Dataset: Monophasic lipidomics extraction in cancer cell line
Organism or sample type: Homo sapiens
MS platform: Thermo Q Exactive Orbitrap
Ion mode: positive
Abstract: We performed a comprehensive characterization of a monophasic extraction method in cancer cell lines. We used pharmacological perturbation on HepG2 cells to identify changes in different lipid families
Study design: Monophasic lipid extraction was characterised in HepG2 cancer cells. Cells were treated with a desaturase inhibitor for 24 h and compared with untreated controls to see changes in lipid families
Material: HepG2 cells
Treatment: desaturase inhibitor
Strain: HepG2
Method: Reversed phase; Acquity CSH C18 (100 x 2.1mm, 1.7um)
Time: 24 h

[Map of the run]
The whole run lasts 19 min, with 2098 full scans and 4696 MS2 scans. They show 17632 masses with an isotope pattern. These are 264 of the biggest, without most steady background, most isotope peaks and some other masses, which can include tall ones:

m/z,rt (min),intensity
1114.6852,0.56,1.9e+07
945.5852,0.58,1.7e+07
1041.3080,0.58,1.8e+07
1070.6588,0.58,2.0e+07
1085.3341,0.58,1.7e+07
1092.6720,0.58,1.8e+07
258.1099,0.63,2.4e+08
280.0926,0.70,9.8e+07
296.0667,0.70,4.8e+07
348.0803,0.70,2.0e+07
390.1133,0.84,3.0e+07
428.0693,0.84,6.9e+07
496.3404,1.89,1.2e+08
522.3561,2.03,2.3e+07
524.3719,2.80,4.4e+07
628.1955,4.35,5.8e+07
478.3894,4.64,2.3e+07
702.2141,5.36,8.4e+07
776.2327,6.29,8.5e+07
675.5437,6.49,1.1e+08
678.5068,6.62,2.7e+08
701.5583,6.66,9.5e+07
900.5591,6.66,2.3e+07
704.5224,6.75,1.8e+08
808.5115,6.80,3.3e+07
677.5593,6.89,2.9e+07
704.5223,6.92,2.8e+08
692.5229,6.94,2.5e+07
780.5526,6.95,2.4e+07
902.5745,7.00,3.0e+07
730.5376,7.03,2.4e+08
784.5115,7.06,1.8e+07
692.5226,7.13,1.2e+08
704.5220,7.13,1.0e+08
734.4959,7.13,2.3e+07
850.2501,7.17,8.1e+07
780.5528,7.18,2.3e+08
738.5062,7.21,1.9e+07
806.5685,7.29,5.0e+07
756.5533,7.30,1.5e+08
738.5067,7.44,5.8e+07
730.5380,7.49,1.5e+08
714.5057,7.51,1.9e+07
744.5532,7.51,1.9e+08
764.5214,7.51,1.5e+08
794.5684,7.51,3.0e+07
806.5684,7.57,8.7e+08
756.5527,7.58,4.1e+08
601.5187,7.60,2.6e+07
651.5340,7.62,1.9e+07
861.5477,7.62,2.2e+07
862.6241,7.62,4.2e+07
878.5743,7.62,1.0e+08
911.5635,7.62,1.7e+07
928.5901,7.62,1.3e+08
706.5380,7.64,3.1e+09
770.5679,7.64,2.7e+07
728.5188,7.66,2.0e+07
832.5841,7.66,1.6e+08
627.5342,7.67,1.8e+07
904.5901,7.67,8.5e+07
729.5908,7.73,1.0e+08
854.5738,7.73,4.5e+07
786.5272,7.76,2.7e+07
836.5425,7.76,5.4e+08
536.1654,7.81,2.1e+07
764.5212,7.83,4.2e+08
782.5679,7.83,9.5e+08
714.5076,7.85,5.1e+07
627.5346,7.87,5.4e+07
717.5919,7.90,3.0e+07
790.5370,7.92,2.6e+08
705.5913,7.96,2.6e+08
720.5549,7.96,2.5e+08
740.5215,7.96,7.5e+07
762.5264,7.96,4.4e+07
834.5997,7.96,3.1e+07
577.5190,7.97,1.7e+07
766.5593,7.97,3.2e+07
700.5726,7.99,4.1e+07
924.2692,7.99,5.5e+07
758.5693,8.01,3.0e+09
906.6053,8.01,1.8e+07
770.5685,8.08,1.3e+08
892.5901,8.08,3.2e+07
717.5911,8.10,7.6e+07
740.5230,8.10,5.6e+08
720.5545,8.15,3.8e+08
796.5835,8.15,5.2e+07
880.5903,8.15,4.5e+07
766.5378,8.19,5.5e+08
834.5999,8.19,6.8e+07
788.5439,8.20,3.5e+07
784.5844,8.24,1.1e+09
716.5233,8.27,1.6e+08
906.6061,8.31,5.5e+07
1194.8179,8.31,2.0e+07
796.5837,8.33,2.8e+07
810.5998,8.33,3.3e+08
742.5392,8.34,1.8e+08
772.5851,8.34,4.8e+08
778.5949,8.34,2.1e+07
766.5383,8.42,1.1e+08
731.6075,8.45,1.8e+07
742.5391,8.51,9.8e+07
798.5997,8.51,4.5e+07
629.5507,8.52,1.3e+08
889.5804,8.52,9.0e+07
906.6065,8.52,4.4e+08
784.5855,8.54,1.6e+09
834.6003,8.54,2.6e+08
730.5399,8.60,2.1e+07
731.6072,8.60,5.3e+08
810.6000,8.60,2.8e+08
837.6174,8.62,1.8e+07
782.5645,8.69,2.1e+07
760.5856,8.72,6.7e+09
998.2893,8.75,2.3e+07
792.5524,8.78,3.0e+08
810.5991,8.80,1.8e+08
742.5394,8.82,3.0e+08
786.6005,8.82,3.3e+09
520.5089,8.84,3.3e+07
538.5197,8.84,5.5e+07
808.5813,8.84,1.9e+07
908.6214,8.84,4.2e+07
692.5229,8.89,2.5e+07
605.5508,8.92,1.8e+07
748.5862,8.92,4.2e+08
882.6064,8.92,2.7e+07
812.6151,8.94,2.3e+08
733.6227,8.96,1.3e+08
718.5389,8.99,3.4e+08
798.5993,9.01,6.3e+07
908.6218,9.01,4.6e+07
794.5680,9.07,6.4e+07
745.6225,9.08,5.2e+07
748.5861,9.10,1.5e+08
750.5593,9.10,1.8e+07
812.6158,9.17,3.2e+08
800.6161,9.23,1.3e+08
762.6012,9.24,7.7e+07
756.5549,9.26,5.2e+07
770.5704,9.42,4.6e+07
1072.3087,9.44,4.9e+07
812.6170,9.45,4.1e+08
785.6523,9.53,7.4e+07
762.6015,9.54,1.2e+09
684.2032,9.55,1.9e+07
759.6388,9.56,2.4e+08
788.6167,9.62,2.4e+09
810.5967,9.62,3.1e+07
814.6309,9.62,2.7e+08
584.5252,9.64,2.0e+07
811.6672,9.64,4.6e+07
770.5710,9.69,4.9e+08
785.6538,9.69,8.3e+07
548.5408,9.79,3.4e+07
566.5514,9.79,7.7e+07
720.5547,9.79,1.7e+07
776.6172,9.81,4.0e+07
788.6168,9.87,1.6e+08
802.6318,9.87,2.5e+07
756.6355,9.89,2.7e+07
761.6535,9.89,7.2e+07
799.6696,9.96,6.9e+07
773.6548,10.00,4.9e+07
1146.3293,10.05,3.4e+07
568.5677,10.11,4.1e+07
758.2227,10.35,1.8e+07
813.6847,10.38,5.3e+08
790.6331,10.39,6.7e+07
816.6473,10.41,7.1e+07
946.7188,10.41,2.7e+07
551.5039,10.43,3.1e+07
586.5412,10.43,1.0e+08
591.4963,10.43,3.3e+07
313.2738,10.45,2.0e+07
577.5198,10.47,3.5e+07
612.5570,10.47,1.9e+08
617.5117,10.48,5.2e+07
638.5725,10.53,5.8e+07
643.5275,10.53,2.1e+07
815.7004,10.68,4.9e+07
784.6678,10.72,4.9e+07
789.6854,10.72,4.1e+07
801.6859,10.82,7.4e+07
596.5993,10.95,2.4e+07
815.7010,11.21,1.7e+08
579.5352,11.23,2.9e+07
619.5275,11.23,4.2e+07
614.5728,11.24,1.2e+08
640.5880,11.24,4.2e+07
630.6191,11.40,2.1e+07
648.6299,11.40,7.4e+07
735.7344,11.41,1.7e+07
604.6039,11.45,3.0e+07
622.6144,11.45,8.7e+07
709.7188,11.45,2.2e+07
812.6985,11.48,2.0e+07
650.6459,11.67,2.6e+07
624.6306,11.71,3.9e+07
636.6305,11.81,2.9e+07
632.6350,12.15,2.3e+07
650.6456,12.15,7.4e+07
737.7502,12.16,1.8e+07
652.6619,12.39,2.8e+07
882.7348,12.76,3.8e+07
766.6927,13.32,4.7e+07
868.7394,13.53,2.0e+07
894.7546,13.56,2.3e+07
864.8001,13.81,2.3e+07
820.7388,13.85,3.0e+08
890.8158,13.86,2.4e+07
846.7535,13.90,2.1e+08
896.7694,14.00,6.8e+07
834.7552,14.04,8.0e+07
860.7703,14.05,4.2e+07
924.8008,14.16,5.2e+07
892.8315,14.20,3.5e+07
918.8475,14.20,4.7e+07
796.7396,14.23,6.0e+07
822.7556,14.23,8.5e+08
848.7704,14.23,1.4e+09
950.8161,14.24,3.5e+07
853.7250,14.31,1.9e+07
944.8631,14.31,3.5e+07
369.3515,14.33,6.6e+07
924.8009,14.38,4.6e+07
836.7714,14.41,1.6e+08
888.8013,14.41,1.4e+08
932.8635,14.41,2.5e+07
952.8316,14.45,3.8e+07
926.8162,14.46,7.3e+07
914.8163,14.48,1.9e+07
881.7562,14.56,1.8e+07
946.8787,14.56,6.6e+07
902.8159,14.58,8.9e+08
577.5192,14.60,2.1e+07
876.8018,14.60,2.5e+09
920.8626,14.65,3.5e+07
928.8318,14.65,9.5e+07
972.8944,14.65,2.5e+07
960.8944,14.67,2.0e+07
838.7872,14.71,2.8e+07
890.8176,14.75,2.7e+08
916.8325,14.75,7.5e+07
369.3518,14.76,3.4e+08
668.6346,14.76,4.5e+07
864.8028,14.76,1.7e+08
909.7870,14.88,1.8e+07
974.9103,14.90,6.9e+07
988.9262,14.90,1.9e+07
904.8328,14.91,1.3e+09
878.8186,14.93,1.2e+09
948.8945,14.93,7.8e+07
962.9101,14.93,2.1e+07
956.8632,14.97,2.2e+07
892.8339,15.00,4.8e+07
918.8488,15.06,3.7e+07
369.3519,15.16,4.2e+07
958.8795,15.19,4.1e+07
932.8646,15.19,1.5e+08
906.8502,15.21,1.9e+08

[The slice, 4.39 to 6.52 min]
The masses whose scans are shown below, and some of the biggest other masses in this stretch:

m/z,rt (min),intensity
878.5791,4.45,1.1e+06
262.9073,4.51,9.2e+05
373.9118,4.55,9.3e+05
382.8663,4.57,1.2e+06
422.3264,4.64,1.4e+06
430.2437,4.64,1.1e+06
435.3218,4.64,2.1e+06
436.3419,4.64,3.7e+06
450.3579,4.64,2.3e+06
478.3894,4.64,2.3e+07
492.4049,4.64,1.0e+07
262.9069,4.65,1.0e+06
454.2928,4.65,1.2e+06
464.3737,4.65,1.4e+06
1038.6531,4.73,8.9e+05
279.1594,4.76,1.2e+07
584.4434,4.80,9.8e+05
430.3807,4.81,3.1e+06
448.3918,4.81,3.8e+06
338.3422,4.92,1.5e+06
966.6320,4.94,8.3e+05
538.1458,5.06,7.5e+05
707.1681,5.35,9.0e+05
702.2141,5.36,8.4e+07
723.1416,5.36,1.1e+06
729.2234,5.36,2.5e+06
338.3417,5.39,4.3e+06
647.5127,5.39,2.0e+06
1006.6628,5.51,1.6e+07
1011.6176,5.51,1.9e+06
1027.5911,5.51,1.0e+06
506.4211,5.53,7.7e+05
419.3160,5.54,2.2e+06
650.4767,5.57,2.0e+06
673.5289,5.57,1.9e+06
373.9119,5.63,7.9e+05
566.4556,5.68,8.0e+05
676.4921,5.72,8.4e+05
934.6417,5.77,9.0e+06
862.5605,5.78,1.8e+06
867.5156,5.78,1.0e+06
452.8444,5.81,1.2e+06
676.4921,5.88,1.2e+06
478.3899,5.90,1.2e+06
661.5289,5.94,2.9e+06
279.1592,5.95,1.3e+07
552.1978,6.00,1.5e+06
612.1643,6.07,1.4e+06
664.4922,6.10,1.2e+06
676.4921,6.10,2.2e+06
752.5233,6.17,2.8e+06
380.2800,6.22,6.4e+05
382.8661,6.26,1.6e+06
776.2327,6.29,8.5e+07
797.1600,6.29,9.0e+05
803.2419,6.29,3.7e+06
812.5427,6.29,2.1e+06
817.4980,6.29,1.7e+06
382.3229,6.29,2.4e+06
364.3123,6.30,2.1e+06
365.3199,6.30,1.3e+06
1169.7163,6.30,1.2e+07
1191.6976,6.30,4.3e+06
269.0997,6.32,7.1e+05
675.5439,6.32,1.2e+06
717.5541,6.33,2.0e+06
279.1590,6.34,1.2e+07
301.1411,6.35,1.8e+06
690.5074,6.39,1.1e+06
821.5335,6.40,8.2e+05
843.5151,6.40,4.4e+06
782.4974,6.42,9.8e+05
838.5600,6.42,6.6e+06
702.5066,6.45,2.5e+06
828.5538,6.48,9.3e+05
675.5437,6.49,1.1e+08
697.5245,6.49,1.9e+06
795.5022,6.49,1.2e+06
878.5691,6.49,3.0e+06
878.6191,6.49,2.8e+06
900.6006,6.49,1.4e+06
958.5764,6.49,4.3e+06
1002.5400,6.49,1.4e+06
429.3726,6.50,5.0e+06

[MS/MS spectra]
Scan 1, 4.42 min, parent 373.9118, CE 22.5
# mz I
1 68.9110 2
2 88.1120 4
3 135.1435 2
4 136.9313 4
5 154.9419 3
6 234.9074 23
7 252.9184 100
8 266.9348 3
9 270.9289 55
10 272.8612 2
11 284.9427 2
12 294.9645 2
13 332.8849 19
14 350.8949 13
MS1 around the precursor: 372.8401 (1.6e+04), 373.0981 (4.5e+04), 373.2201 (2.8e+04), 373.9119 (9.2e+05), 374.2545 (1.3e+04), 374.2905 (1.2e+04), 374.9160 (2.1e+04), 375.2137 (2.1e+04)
Reads as inorganic or metal-containing ion.

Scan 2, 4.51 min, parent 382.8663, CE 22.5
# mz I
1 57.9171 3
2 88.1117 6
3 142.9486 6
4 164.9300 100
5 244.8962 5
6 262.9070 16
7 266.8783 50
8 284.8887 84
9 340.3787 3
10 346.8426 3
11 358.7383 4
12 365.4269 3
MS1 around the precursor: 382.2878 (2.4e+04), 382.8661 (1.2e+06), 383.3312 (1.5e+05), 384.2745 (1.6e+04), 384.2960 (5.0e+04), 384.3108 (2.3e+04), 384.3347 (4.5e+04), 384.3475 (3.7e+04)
Reads as inorganic or metal-containing ion.

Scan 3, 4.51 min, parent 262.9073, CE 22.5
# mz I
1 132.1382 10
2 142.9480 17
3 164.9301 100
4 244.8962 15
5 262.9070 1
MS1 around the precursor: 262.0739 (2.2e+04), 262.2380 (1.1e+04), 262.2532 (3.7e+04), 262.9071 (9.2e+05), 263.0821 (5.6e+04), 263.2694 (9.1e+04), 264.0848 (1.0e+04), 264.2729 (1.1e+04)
Reads as inorganic or metal-containing ion.

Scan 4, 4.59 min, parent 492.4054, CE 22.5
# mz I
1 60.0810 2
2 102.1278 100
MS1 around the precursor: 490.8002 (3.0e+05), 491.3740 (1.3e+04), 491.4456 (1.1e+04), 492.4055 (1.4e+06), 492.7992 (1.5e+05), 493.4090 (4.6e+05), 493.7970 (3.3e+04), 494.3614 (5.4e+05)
Tentative composition C30H54NO4+.
Peak formulas, by exact mass:
- 102.1278: C6H16N+

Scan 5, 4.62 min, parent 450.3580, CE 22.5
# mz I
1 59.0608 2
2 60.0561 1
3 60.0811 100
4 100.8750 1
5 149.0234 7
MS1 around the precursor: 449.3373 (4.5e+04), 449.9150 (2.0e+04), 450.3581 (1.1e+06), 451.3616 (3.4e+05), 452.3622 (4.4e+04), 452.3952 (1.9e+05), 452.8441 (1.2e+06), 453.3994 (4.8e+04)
Tentative composition C27H48NO4+.
Peak formulas, by exact mass:
- 149.0234: C8H5O3+
- 60.0811: C3H10N+

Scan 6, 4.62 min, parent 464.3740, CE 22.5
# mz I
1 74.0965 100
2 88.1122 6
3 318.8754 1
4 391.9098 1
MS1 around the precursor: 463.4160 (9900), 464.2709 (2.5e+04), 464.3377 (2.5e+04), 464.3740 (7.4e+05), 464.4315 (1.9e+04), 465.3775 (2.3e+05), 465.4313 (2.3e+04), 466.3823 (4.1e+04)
Tentative composition C28H50NO4+.
Peak formulas, by exact mass:
- 88.1122: C5H14N+
- 74.0965: C4H12N+

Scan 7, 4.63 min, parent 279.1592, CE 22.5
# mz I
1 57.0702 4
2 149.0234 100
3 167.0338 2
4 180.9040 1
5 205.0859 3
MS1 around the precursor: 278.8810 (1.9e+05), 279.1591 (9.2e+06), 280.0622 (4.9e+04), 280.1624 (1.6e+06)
C16H23O4+; most likely C16H22O4 as [M+H]+. No structure assigned. Class: Benzene and substituted derivatives.
Peak formulas, by exact mass:
- 149.0234: C8H5O3+
- 57.0702: C4H9+
Chance of each structure for C16H22O4 [M+H]+:
- Dibutyl phthalate, CCCCOC(=O)c1ccccc1C(=O)OCCCC 0.33
- Octyl hydrogen phthalate, CCCCCCCCOC(=O)c1ccccc1C(=O)O 0.10
- Butyl isobutyl phthalate, CCCCOC(=O)c1ccccc1C(=O)OCC(C)C 0.07
- Diisobutyl phthalate, CC(C)COC(=O)c1ccccc1C(=O)OCC(C)C 0.06
- other 0.44

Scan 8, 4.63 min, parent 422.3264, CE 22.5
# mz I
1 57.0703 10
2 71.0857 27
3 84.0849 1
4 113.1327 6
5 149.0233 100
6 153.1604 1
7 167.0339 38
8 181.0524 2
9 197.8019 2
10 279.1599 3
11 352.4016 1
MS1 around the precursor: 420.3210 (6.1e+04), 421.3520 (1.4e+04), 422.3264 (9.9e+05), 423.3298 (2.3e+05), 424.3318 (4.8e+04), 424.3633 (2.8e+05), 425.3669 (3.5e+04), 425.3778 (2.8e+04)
C25H44NO4+; most likely C25H40O4 as [M+NH4]+. No structure assigned. Class: Benzene and substituted derivatives.
Peak formulas, by exact mass:
- 167.0339: C8H7O4+
- 149.0233: C8H5O3+
- 113.1327: C8H17+
- 71.0857: C5H11+
- 57.0703: C4H9+

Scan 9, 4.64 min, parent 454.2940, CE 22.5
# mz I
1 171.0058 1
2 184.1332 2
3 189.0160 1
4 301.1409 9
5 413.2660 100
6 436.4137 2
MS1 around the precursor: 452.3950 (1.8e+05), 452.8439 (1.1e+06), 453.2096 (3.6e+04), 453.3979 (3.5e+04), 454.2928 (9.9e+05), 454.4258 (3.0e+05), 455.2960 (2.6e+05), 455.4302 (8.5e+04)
Tentative composition C26H41NNaO4+. Another ion of the same compound would help confirm this.
Peak formulas, by exact mass:
- 413.2660: C24H38NaO4+ (C2H3N lost)
- 301.1409: C16H22NaO4+

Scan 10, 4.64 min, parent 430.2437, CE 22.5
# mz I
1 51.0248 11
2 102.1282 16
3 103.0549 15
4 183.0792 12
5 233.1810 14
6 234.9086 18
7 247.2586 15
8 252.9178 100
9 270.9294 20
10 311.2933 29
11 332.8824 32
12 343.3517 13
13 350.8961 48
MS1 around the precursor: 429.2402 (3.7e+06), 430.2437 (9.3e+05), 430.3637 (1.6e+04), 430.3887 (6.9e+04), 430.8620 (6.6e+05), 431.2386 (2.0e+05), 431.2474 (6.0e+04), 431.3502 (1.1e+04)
Low-mass fragments fit 103.0549 C8H7+, 102.1282 C6H16N+. Formula: undetermined. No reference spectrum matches.

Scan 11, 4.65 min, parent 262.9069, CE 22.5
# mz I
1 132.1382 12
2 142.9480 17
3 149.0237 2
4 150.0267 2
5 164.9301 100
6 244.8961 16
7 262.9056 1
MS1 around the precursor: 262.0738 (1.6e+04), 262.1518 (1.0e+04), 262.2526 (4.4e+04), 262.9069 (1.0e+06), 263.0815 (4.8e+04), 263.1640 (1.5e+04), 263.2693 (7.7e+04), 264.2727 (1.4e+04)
Reads as inorganic or metal-containing ion.

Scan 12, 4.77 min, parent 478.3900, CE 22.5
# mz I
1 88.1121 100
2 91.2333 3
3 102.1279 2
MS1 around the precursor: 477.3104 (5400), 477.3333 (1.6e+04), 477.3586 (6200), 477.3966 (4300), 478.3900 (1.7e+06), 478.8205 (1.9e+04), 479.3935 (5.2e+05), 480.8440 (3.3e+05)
Composition C29H52NO4+; not identified further.
Peak formulas, by exact mass:
- 88.1121: C5H14N+

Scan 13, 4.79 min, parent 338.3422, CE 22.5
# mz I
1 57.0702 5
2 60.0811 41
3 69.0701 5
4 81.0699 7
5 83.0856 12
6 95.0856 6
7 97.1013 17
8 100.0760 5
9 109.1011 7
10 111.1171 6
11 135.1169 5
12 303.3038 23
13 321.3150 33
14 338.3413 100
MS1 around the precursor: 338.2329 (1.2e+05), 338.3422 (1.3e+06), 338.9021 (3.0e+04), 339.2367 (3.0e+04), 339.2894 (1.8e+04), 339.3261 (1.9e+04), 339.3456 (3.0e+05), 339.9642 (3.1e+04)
Composition C22H44NO+; not identified further.
Peak formulas, by exact mass:
- 338.3413: C22H44NO+ (precursor)
- 321.3150: C22H41O+ (NH3 lost)
- 303.3038: C22H39+ (H2O + NH3 lost)
- 135.1169: C10H15+
- 111.1171: C8H15+
- 109.1011: C8H13+
- 100.0760: C5H10NO+
- 97.1013: C7H13+
- 95.0856: C7H11+
- 83.0856: C6H11+
- 81.0699: C6H9+
- 69.0701: C5H9+
- 60.0811: C3H10N+
- 57.0702: C4H9+

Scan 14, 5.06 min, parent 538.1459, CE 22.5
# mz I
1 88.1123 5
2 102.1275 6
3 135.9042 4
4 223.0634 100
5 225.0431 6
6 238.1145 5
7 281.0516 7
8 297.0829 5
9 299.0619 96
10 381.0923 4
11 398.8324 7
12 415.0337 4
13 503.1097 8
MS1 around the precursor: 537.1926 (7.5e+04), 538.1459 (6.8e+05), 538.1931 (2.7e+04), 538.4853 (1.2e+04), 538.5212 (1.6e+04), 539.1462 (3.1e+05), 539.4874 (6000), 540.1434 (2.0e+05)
Reads as siloxane background ion.

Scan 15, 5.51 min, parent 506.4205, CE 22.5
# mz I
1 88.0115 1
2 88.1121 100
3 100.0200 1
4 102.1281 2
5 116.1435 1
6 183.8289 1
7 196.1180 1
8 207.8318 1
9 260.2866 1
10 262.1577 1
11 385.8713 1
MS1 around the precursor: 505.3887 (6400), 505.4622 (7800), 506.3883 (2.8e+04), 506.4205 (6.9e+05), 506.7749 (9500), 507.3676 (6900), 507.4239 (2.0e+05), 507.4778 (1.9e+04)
Low-mass fragments fit 88.1121 C5H14N+. Tentative formulas, best first: C31H56NO4+ 0.81. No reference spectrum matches.

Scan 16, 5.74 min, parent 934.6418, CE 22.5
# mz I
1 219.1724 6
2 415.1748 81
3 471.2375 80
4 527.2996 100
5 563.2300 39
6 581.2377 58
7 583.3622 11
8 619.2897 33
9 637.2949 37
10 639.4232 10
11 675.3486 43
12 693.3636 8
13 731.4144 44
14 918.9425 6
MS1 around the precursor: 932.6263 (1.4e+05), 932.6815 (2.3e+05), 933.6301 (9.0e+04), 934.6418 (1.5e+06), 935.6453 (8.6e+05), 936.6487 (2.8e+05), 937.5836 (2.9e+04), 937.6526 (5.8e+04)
[M+NH4]+ of C56H84O10; best candidate, uncertain: CC(C)(C)c1cc(CCC(=O)OCC(CO)(COC(=O)CCc2cc(C(C)(C)C)c(O)c(C(C)(C)C)c2)COC(=O)CCc2cc(C(C)(C)C)c(O)c(C(C)(C)C)c2)cc(C(C)(C)C)c1O.
Peak formulas, by exact mass:
- 693.3636: C40H53O10+
- 639.4232: C39H59O7+
- 583.3622: C35H51O7+
- 581.2377: C32H37O10+
- 527.2996: C31H43O7+
- 471.2375: C27H35O7+
- 415.1748: C23H27O7+
Chance of each structure for C56H84O10 [M+NH4]+:
- CC(C)(C)c1cc(CCC(=O)OCC(CO)(COC(=O)CCc2cc(C(C)(C)C)c(O)c(C(C)(C)C)c2)COC(=O)CCc2cc(C(C)(C)C)c(O)c(C(C)(C)C)c2)cc(C(C)(C)C)c1O 0.69
- other 0.31

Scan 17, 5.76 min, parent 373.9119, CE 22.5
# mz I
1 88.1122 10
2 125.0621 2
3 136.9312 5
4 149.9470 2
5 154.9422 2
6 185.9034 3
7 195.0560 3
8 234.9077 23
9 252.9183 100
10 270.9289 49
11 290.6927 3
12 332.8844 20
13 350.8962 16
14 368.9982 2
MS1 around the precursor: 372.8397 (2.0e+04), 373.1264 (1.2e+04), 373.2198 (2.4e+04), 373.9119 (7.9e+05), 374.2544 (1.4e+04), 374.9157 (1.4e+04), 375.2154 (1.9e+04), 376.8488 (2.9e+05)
Reads as inorganic or metal-containing ion.

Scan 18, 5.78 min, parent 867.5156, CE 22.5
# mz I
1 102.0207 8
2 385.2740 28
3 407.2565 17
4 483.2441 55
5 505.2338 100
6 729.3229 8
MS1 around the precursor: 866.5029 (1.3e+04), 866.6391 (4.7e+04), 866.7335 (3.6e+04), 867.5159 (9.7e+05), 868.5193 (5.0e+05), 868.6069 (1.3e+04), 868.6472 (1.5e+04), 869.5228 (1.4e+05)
Tentative composition C48H77NaO10P+.
Peak formulas, by exact mass:
- 385.2740: C25H37O3+

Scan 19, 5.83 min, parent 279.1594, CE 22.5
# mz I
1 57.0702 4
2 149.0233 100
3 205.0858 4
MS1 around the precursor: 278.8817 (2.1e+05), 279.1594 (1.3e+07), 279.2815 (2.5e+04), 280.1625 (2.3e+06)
C16H23O4+; most likely C16H22O4 as [M+H]+. No structure assigned. Class: Benzene and substituted derivatives.
Peak formulas, by exact mass:
- 149.0233: C8H5O3+
Chance of each structure for C16H22O4 [M+H]+:
- Dibutyl phthalate, CCCCOC(=O)c1ccccc1C(=O)OCCCC 0.44
- Diisobutyl phthalate, CC(C)COC(=O)c1ccccc1C(=O)OCC(C)C 0.08
- Butyl isobutyl phthalate, CCCCOC(=O)c1ccccc1C(=O)OCC(C)C 0.06
- Octyl hydrogen phthalate, CCCCCCCCOC(=O)c1ccccc1C(=O)O 0.05
- other 0.37

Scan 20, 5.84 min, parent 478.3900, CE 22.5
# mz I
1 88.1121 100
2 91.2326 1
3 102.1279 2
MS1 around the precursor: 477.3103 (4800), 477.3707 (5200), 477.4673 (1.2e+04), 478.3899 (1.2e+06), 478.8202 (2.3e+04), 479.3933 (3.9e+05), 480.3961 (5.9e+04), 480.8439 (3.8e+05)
Composition C29H52NO4+; not identified further.
Peak formulas, by exact mass:
- 88.1121: C5H14N+

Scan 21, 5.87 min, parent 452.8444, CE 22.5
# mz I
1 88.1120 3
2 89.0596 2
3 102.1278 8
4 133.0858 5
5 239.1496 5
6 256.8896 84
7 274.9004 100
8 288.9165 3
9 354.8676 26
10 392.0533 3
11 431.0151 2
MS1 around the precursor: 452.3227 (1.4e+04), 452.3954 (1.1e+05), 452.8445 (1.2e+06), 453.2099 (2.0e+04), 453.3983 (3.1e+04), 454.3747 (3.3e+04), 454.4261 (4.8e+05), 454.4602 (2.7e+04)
Reads as inorganic or metal-containing ion.

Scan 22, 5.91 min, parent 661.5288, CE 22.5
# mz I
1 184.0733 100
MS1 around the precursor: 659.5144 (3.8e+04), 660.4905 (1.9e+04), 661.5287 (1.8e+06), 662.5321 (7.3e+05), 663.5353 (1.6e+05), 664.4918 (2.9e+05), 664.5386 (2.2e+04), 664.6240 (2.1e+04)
C36H74N2O6P+; most likely C36H73N2O6P as [M+H]+. No structure assigned. A better scan would help confirm this.
Peak formulas, by exact mass:
- 184.0733: C5H15NO4P+

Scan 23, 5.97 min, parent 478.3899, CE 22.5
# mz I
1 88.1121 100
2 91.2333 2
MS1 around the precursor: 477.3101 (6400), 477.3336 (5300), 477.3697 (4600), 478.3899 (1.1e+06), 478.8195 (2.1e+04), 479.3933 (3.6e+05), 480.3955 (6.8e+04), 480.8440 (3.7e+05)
Composition C29H52NO4+; not identified further. A better scan would help confirm this.
Peak formulas, by exact mass:
- 88.1121: C5H14N+

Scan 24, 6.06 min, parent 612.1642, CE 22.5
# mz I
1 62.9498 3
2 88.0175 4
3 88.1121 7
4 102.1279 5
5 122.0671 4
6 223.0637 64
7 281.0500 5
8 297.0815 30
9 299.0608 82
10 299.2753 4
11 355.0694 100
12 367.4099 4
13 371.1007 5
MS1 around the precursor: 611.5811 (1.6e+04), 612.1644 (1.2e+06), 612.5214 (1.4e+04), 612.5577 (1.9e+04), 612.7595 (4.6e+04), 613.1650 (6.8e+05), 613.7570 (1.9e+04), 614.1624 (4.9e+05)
Reads as siloxane background ion.

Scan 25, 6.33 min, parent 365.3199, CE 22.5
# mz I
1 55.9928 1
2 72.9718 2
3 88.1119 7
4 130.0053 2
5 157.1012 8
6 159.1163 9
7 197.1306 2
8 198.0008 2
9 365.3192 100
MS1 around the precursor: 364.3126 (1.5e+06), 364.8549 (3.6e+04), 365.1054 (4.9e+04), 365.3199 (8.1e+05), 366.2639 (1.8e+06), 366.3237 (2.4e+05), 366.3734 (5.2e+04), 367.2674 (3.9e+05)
Low-mass fragments fit 159.1163 C12H15+, 157.1012 C12H13+, 88.1119 C5H14N+. Formula: undetermined. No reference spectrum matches.

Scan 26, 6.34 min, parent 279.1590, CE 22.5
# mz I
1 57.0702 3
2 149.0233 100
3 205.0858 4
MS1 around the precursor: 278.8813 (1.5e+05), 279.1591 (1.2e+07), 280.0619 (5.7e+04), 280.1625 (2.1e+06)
C16H23O4+; most likely C16H22O4 as [M+H]+. No structure assigned. Class: Benzene and substituted derivatives.
Peak formulas, by exact mass:
- 149.0233: C8H5O3+
Chance of each structure for C16H22O4 [M+H]+:
- Dibutyl phthalate, CCCCOC(=O)c1ccccc1C(=O)OCCCC 0.44
- Diisobutyl phthalate, CC(C)COC(=O)c1ccccc1C(=O)OCC(C)C 0.08
- Butyl isobutyl phthalate, CCCCOC(=O)c1ccccc1C(=O)OCC(C)C 0.06
- Octyl hydrogen phthalate, CCCCCCCCOC(=O)c1ccccc1C(=O)O 0.05
- other 0.37

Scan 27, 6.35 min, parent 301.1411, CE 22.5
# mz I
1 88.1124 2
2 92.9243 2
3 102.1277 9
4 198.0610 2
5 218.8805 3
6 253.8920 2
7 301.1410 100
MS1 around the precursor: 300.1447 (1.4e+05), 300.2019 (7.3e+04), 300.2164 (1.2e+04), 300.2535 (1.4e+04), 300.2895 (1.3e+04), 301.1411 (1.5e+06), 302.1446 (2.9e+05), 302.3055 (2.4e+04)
Composition C16H22NaO4+; not identified further. Another ion of the same compound would help confirm this.

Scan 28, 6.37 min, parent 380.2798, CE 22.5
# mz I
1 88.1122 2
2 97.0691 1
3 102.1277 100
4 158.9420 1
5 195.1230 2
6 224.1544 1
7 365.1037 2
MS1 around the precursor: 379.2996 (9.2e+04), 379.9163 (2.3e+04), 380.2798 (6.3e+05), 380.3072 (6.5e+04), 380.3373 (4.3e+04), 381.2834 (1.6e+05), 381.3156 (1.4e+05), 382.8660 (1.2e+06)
Tentative composition C22H38NO4+. A better scan would help confirm this.
Peak formulas, by exact mass:
- 102.1277: C6H16N+

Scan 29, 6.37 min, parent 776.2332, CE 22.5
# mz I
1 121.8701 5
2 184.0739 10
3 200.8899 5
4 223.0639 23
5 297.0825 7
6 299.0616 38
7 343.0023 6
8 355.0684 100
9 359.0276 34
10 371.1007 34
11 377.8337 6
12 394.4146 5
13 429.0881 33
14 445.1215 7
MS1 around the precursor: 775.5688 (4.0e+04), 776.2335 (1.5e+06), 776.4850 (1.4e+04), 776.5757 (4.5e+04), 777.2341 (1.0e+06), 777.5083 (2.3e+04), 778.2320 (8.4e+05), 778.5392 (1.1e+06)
Reads as siloxane background ion.

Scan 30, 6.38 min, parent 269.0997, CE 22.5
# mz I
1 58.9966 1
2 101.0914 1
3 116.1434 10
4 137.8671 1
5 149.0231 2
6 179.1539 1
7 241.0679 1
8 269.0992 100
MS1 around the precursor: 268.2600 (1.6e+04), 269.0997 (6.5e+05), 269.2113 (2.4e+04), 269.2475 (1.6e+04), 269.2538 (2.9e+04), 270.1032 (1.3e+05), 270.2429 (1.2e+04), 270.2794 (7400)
Mass differences fit C2H4 to 241.0679. Formula: undetermined. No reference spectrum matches.

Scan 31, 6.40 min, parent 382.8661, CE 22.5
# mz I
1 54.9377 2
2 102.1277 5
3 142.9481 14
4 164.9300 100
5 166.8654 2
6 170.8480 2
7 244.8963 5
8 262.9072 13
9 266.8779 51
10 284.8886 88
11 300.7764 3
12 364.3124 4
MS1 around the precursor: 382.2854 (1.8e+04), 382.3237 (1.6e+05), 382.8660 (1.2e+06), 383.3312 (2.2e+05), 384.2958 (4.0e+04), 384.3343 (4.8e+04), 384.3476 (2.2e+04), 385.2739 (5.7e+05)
Reads as inorganic or metal-containing ion.

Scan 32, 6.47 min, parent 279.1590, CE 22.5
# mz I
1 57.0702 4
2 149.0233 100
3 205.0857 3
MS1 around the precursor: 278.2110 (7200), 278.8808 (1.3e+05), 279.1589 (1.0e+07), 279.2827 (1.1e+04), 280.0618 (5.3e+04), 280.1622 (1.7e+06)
C16H23O4+; most likely C16H22O4 as [M+H]+. No structure assigned. Class: Benzene and substituted derivatives.
Peak formulas, by exact mass:
- 149.0233: C8H5O3+
Chance of each structure for C16H22O4 [M+H]+:
- Dibutyl phthalate, CCCCOC(=O)c1ccccc1C(=O)OCCCC 0.44
- Diisobutyl phthalate, CC(C)COC(=O)c1ccccc1C(=O)OCC(C)C 0.07
- Butyl isobutyl phthalate, CCCCOC(=O)c1ccccc1C(=O)OCC(C)C 0.06
- Octyl hydrogen phthalate, CCCCCCCCOC(=O)c1ccccc1C(=O)O 0.04
- other 0.39

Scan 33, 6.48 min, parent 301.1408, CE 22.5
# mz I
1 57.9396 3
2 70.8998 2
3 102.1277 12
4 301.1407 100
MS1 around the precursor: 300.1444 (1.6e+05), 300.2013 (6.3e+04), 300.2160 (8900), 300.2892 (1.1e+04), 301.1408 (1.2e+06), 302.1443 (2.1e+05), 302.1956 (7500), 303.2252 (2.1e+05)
Composition C16H22NaO4+; not identified further. Another ion of the same compound would help confirm this.

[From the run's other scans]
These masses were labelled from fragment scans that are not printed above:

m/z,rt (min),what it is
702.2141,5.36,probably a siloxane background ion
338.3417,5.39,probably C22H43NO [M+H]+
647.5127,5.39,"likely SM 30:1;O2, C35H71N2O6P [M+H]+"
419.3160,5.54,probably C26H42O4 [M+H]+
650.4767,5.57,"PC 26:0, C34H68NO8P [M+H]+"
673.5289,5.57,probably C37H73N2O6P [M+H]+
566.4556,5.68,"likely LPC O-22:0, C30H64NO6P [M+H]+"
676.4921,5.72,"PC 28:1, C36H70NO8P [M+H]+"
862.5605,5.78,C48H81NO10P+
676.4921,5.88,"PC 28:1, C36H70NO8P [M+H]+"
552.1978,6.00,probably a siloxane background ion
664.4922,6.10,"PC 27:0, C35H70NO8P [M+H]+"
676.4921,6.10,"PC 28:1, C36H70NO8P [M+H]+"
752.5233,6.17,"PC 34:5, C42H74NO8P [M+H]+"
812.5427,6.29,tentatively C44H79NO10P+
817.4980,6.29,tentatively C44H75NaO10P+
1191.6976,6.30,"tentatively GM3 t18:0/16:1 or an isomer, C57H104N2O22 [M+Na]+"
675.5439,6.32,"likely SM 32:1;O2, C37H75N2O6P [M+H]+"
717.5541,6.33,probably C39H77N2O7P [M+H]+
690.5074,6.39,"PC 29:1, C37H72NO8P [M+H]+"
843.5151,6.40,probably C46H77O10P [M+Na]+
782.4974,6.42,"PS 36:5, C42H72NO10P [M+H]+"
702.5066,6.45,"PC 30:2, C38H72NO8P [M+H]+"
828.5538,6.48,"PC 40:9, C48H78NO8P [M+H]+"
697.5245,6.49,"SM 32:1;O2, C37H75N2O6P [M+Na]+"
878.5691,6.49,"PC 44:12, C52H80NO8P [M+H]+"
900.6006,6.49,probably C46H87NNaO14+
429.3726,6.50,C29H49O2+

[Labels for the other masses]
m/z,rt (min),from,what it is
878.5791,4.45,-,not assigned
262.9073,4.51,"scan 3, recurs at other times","probably an inorganic or metal-containing ion (perhaps background, or a peak's tail)"
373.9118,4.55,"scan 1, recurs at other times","probably an inorganic or metal-containing ion (perhaps background, or a peak's tail)"
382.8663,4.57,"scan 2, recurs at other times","probably an inorganic or metal-containing ion (perhaps background, or a peak's tail)"
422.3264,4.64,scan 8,probably C25H40O4 [M+NH4]+
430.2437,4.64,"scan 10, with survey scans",probably an isotope peak of 429.2402
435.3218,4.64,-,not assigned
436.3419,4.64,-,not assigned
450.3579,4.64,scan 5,tentatively C27H48NO4+
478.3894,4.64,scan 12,C29H52NO4+
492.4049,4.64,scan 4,tentatively C30H54NO4+
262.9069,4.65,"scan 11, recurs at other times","probably an inorganic or metal-containing ion (perhaps background, or a peak's tail)"
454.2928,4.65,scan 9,tentatively C26H41NNaO4+
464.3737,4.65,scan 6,tentatively C28H50NO4+
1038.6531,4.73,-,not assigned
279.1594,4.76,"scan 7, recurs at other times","probably C16H22O4 [M+H]+ (perhaps background, or a peak's tail)"
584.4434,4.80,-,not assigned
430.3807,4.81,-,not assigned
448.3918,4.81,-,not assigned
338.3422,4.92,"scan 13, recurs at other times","C22H44NO+ (perhaps background, or a peak's tail)"
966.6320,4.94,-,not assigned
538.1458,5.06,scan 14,probably a siloxane background ion
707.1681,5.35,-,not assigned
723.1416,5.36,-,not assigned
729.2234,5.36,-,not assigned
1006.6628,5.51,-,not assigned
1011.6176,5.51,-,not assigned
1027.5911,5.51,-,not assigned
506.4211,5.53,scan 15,not assigned
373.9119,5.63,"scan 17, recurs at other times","probably an inorganic or metal-containing ion (perhaps background, or a peak's tail)"
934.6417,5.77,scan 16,"tentatively CC(C)(C)c1cc(CCC(=O)OCC(CO)(COC(=O)CCc2cc(C(C)(C)C)c(O)c(C(C)(C)C)c2)COC(=O)CCc2cc(C(C)(C)C)c(O)c(C(C)(C)C)c2)cc(C(C)(C)C)c1O, C56H84O10 [M+NH4]+, usually a lab contaminant"
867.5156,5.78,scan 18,tentatively C48H77NaO10P+
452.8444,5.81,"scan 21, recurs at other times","probably an inorganic or metal-containing ion (perhaps background, or a peak's tail)"
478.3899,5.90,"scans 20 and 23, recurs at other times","C29H52NO4+ (perhaps background, or a peak's tail)"
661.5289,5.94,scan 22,probably C36H73N2O6P [M+H]+
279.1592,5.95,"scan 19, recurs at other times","probably C16H22O4 [M+H]+ (perhaps background, or a peak's tail)"
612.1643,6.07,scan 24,probably a siloxane background ion
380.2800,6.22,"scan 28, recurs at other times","tentatively C22H38NO4+ (perhaps background, or a peak's tail)"
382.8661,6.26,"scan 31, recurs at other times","probably an inorganic or metal-containing ion (perhaps background, or a peak's tail)"
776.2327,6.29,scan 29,probably a siloxane background ion
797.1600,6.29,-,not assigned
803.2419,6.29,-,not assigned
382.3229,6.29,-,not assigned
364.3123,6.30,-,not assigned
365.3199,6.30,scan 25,not assigned
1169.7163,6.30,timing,probably [M+H]+ of the molecule that gives 1191.6976 (tentatively GM3 t18:0/16:1 or an isomer)
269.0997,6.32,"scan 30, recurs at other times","not assigned (perhaps background, or a peak's tail)"
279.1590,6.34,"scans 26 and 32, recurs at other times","probably C16H22O4 [M+H]+ (perhaps background, or a peak's tail)"
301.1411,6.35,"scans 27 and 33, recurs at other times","probably C16H22NaO4+ (perhaps background, or a peak's tail)"
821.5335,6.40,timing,probably [M+H]+ of the molecule that gives 843.5151 (C46H77O10P)
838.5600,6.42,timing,probably [M+NH4]+ of the molecule that gives 843.5151 (C46H77O10P)
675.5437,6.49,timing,probably [M+H]+ of the molecule that gives 697.5245 (SM 32:1;O2)
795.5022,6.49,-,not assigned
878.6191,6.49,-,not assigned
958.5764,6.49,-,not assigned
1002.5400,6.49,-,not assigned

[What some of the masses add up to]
- At 6.30 min, 2 masses probably come from one molecule, tentatively GM3 t18:0/16:1 or an isomer (C57H104N2O22): 1191.6976 [M+Na]+ and 1169.7163 [M+H]+.
- At 6.40 min, 3 masses probably come from one molecule, C46H77O10P: 843.5151 [M+Na]+, 821.5335 [M+H]+ and 838.5600 [M+NH4]+.
- At 6.49 min, 2 masses probably come from one molecule, SM 32:1;O2 (C37H75N2O6P): 697.5245 [M+Na]+ and 675.5437 [M+H]+.